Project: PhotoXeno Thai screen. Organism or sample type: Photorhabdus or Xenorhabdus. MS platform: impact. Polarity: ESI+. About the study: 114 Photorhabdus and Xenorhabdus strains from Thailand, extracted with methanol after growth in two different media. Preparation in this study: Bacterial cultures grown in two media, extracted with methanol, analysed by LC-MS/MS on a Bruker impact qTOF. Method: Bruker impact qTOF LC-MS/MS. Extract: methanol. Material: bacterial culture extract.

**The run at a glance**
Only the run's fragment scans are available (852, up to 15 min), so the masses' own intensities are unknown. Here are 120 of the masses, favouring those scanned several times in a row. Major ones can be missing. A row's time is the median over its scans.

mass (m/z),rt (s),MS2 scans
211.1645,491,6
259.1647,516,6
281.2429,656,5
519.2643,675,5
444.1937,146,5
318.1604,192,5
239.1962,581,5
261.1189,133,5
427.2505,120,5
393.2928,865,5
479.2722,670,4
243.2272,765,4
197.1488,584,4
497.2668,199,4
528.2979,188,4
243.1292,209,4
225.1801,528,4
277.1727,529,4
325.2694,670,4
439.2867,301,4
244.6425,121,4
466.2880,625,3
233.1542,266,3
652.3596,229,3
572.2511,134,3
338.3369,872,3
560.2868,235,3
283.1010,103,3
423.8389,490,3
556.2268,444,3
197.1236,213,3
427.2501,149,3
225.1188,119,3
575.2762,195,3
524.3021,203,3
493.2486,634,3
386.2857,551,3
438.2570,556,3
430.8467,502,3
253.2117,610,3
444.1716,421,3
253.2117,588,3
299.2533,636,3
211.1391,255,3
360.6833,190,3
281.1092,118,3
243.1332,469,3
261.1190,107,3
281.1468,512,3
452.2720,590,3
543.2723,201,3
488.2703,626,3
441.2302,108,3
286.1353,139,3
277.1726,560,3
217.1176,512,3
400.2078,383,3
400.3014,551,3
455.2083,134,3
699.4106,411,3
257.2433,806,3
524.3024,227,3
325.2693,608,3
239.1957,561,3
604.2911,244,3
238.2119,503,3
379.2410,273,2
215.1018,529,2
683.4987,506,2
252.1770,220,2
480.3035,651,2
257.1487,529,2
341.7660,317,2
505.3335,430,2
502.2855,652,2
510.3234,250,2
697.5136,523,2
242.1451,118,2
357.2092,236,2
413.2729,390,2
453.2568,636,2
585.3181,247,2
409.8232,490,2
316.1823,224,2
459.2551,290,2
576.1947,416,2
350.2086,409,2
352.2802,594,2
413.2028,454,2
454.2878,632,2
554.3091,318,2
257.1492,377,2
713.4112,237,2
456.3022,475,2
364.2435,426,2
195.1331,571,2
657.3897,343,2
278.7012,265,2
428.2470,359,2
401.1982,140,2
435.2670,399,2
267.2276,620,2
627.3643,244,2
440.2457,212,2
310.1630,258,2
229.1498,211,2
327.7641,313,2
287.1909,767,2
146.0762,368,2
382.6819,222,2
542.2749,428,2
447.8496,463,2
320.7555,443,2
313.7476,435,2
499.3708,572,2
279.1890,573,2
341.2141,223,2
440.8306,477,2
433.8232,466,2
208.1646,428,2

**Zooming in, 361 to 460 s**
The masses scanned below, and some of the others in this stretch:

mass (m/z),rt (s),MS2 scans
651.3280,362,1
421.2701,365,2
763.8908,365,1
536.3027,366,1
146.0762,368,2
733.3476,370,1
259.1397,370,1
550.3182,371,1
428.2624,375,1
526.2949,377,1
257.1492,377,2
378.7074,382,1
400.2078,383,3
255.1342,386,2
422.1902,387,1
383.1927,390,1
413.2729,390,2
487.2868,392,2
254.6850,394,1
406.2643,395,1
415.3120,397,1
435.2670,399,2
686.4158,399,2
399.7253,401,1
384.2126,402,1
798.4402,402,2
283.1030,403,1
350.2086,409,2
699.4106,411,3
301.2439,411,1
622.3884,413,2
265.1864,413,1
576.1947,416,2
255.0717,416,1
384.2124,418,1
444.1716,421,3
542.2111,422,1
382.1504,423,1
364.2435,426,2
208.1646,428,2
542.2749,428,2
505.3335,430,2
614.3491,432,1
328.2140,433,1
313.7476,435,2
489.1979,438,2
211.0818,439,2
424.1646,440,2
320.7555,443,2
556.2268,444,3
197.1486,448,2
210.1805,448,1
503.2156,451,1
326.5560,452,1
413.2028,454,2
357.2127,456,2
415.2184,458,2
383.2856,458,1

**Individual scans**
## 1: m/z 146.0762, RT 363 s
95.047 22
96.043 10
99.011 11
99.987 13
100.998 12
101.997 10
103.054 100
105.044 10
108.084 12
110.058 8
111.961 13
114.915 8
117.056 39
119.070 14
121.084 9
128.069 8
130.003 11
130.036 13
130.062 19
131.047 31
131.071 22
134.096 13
Unknown.

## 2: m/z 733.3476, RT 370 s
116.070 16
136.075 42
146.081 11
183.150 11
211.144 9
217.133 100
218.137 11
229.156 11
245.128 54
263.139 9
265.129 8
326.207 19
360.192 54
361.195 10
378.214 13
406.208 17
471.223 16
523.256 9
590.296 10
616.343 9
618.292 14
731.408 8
Ion C38H49N6O9+, likely [M+H]+ of C38H48N6O9; structure open. Confidence 0.98.
Peak assignments: 116.070 C5H10NO2+; 136.075 C8H10NO+; 146.081 C6H12NO3+; 183.150 C10H19N2O+; 211.144 C11H19N2O2+; 217.133 C13H17N2O+; 616.343 C35H46N5O5+; 618.292 C33H40N5O7+

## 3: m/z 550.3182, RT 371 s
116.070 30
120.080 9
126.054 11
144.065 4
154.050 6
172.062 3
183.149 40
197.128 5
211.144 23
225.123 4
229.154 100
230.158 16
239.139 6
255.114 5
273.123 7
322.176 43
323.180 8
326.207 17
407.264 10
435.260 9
Ion C27H44N5O7+, likely [M+H]+ of C27H43N5O7; structure open. Confidence 0.98.
Peak assignments: 116.070 C5H10NO2+; 120.080 C8H10N+; 126.054 C6H8NO2+; 144.065 C6H10NO3+; 154.050 C7H8NO3+; 183.149 C10H19N2O+; 197.128 C10H17N2O2+; 211.144 C11H19N2O2+; 229.154 C11H21N2O3+; 322.176 C16H24N3O4+; 435.260 C22H35N4O5+

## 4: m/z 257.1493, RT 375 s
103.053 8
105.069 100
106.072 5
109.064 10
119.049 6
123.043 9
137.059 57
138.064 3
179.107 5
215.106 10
Candidate ion formulas, none certain: C12H21N2O4+, score 0.16.

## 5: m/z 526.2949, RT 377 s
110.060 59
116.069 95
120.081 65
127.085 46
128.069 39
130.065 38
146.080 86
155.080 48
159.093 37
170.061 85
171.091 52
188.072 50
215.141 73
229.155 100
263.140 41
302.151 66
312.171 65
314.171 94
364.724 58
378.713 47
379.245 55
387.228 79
Small ions: 146.080 C6H12NO3+, 116.069 C5H10NO2+.

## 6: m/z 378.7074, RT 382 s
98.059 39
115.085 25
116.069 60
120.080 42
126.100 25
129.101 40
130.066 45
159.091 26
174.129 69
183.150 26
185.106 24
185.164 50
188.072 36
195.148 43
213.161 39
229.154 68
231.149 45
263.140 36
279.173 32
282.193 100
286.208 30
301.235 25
Small ions: 116.069 C5H10NO2+, 115.085 C5H11N2O+.

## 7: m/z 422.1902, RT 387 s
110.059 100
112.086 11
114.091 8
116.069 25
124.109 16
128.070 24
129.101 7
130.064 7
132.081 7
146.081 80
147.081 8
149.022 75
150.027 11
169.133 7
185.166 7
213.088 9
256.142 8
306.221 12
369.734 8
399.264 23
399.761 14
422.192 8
Small ions: 116.069 C5H10NO2+. Candidate ion formulas, none certain: C20H28N3O7+, score 0.11.

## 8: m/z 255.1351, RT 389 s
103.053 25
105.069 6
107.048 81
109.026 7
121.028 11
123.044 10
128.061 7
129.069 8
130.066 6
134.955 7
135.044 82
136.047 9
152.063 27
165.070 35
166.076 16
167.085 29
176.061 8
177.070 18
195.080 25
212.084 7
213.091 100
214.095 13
Likely calcium adduct ion: CaC14H24Na+. Confidence 0.52.

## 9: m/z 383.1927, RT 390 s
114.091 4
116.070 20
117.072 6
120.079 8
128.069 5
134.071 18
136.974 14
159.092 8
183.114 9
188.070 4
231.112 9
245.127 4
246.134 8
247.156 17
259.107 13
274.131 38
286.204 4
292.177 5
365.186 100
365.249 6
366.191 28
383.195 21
Ion C22H27N2O4+, likely [M+H]+ of C22H26N2O4; structure open. Confidence 0.82.
Peak assignments: 114.091 C6H12NO+; 116.070 C5H10NO2+; 120.079 C8H10N+; 128.069 C6H10NO2+; 159.092 C10H11N2+; 183.114 C14H15+; 188.070 C11H10NO2+; 231.112 C13H15N2O2+; 259.107 C14H15N2O3+; 365.186 C22H25N2O3+; 383.195 C22H27N2O4+ (precursor)

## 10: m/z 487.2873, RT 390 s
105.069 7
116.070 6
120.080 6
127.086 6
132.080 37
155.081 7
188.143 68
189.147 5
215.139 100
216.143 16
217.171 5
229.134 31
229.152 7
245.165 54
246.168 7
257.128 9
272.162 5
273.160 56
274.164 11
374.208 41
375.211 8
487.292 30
Ion C26H39N4O5+, likely [M+H]+ of C26H38N4O5; structure open. Confidence 0.77.
Peak assignments: 105.069 C8H9+; 116.070 C5H10NO2+; 120.080 C8H10N+; 127.086 C6H11N2O+; 132.080 C9H10N+; 155.081 C7H11N2O2+; 188.143 C13H18N+; 217.171 C14H21N2+; 229.134 C14H17N2O+; 229.152 C11H21N2O3+; 245.165 C15H21N2O+; 273.160 C16H21N2O2+; 487.292 C26H39N4O5+ (precursor)

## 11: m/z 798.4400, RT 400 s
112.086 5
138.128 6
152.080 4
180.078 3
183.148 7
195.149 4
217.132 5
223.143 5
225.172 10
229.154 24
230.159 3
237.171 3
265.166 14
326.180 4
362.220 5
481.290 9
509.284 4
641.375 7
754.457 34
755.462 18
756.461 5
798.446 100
Mass differences fit CO2 to 754.457. Small ions: 138.128 C9H16N+.

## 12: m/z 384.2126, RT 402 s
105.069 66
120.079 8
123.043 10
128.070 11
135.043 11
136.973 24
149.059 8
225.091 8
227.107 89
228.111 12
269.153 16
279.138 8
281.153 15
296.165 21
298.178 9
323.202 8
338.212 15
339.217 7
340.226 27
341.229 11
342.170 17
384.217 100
Reads as metal adduct ion. Confidence 0.61.

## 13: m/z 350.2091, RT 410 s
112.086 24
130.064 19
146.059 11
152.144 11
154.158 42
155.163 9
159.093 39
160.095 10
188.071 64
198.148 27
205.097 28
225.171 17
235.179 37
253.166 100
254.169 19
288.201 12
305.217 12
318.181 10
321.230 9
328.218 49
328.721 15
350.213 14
Mass differences fit CH4O to 318.181. Small ions: 154.158 C10H20N+, 152.144 C10H18N+.

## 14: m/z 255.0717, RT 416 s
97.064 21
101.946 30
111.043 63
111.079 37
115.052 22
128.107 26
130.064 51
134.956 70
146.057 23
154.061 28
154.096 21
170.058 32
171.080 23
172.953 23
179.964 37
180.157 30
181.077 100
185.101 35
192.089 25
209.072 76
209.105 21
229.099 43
Ion formula probably C14H11N2O3+. This scan alone may not settle the call.

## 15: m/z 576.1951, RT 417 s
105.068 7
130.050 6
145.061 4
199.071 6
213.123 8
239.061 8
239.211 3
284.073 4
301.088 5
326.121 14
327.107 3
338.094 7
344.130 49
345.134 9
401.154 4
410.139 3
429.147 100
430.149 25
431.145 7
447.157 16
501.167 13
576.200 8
Mass differences fit C2H5NO2 to 501.167, C5H7NO3 to 447.157. Candidate ion formulas, none certain: C30H30N3O9+, score 0.18.

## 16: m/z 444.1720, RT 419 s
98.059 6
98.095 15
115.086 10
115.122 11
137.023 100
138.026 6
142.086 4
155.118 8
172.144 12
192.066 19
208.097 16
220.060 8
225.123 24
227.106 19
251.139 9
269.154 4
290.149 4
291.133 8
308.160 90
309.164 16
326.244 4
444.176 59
Likely Photobactin, CC1OC(c2cccc(O)c2O)=NC1C(=O)NCCCCNC(=O)c1cccc(O)c1O (C22H25N3O7, [M+H]+). Confidence 0.75. Likely class: Benzene and substituted derivatives.
Structure candidates for C22H25N3O7 [M+H]+, most likely first: 0.75 Photobactin, CC1OC(c2cccc(O)c2O)=NC1C(=O)NCCCCNC(=O)c1cccc(O)c1O; 0.25 other
Peak assignments: 98.059 C5H8NO+; 98.095 C6H12N+; 115.086 C5H11N2O+; 115.122 C6H15N2+; 137.023 C7H5O3+ (*C(=O)c1cccc(O)c1O); 155.118 C8H15N2O+; 172.144 C8H18N3O+; 192.066 C10H10NO3+; 208.097 C11H14NO3+ (*CCCCNC(=O)c1cccc(O)c1O); 220.060 C11H10NO4+ (*C(=O)C1N=C(c2cccc(O)c2O)OC1C); 225.123 C11H17N2O3+ (*NCCCCNC(=O)c1cccc(O)c1O); 227.106 C15H15O2+; 269.154 C18H21O2+; 290.149 C15H20N3O3+; 444.176 C22H26N3O7+ (precursor)

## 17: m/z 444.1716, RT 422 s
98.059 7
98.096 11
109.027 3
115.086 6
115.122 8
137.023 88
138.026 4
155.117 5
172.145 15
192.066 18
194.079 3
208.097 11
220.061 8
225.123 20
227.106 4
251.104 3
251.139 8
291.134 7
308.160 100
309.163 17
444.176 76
Likely Photobactin, CC1OC(c2cccc(O)c2O)=NC1C(=O)NCCCCNC(=O)c1cccc(O)c1O (C22H25N3O7, [M+H]+). Confidence 0.76.
Structure candidates for C22H25N3O7 [M+H]+, most likely first: 0.76 Photobactin, CC1OC(c2cccc(O)c2O)=NC1C(=O)NCCCCNC(=O)c1cccc(O)c1O; 0.24 other
Peak assignments: 98.059 C5H8NO+; 98.096 C6H12N+; 115.086 C5H11N2O+; 115.122 C6H15N2+; 137.023 C7H5O3+ (*C(=O)c1cccc(O)c1O); 155.117 C8H15N2O+; 192.066 C10H10NO3+; 208.097 C11H14NO3+ (*CCCCNC(=O)c1cccc(O)c1O); 220.061 C11H10NO4+ (*C(=O)C1N=C(c2cccc(O)c2O)OC1C); 225.123 C11H17N2O3+ (*NCCCCNC(=O)c1cccc(O)c1O); 251.139 C13H19N2O3+; 444.176 C22H26N3O7+ (precursor)

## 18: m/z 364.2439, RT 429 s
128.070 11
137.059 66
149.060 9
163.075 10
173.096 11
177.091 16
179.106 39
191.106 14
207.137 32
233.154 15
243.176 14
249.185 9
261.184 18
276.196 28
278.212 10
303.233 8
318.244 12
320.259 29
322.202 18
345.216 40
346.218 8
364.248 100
Ion formula probably C21H34NO4+. Confidence 0.63.
Peak assignments: 128.070 C6H10NO2+; 137.059 C8H9O2+; 149.060 C9H9O2+; 163.075 C10H11O2+; 173.096 C12H13O+; 177.091 C11H13O2+; 179.106 C11H15O2+; 191.106 C12H15O2+; 207.137 C13H19O2+; 233.154 C15H21O2+; 243.176 C17H23O+; 249.185 C16H25O2+; 261.184 C17H25O2+; 276.196 C17H26NO2+; 278.212 C17H28NO2+; 303.233 C20H31O2+; 318.244 C20H32NO2+; 320.259 C20H34NO2+; 322.202 C18H28NO4+; 364.248 C21H34NO4+ (precursor)

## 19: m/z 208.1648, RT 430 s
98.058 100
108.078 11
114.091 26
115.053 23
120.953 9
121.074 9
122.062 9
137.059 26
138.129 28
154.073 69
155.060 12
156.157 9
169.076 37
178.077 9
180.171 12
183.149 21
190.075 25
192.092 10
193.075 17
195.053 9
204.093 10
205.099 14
Mass differences fit CO to 180.171.

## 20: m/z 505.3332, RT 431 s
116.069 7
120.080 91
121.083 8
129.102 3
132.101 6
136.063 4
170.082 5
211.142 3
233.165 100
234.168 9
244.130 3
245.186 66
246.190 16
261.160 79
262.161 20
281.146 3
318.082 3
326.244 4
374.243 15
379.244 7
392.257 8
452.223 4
Ion C27H45N4O5+, likely [M+H]+ of C27H44N4O5; structure open. Confidence 0.95.
Peak assignments: 120.080 C8H10N+; 132.101 C6H14NO2+; 170.082 C8H12NO3+; 233.165 C14H21N2O+; 379.244 C22H35O5+

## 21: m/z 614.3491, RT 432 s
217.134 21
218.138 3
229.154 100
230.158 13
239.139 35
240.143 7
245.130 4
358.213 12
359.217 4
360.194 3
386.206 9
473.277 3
Ion C32H48N5O7+, likely [M+H]+ of C32H47N5O7; structure open. Confidence 0.95.
Peak assignments: 217.134 C13H17N2O+; 229.154 C11H21N2O3+

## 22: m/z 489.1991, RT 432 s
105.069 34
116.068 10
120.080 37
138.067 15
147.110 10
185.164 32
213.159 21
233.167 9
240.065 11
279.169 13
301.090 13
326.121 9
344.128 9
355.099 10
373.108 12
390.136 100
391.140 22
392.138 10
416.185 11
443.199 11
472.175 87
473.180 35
Mass differences fit NH3 to 472.175. Small ions: 147.110 C6H15N2O2+, 116.068 C5H10NO2+. Candidate ion formulas, none certain: C28H29N2O6+, score 0.36; C23H34N2NaO6S+, score 0.22.

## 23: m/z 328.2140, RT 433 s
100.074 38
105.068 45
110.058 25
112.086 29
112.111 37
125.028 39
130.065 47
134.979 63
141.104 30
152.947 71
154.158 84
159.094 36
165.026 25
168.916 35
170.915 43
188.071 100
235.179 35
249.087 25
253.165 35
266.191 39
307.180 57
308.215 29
Small ions: 154.158 C10H20N+, 112.111 C7H14N+.

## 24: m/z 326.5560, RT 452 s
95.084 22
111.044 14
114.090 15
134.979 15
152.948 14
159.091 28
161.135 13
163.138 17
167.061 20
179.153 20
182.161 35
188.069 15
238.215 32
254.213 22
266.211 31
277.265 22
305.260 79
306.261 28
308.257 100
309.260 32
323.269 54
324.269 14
Unassigned.

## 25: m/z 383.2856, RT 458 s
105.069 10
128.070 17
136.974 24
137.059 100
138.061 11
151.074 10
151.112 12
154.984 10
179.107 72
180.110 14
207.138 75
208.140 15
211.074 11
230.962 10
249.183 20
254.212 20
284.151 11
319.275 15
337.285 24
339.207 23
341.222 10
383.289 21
Candidate ion formulas, none certain: C21H39N2O4+, score 0.10.

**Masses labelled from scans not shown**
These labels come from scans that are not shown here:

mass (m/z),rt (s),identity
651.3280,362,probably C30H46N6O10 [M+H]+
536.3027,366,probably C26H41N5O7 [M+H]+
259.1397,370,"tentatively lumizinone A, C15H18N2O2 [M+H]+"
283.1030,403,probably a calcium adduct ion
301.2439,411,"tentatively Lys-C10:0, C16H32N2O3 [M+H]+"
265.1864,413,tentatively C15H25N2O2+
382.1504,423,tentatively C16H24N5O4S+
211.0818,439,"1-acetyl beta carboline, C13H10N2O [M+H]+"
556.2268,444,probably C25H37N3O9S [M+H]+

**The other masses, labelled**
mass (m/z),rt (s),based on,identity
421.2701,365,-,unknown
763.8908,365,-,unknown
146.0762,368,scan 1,unknown
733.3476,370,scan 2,probably C38H48N6O9 [M+H]+
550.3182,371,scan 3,probably C27H43N5O7 [M+H]+
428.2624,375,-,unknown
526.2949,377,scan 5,unknown
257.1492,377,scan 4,unknown
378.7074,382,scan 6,unknown
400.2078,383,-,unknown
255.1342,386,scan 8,probably a calcium adduct ion
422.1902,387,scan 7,unknown
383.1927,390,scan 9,probably C22H26N2O4 [M+H]+
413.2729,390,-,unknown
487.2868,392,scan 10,probably C26H38N4O5 [M+H]+
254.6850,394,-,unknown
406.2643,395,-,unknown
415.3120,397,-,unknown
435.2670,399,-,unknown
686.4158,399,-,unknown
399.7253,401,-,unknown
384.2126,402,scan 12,probably a metal adduct ion
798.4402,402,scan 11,unknown
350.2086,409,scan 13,unknown
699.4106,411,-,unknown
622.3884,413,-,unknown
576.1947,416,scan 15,unknown
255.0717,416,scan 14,tentatively C14H11N2O3+
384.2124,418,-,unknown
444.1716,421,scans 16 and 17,"likely Photobactin, C22H25N3O7 [M+H]+"
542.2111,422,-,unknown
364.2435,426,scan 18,tentatively C21H34NO4+
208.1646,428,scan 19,unknown
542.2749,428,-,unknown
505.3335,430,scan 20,probably C27H44N4O5 [M+H]+
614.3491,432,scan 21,probably C32H47N5O7 [M+H]+
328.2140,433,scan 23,unknown
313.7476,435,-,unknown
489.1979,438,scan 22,unknown
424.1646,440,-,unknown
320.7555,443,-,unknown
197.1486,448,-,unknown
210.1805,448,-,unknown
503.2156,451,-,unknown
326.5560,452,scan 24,unknown
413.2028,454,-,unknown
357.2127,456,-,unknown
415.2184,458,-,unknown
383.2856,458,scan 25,unknown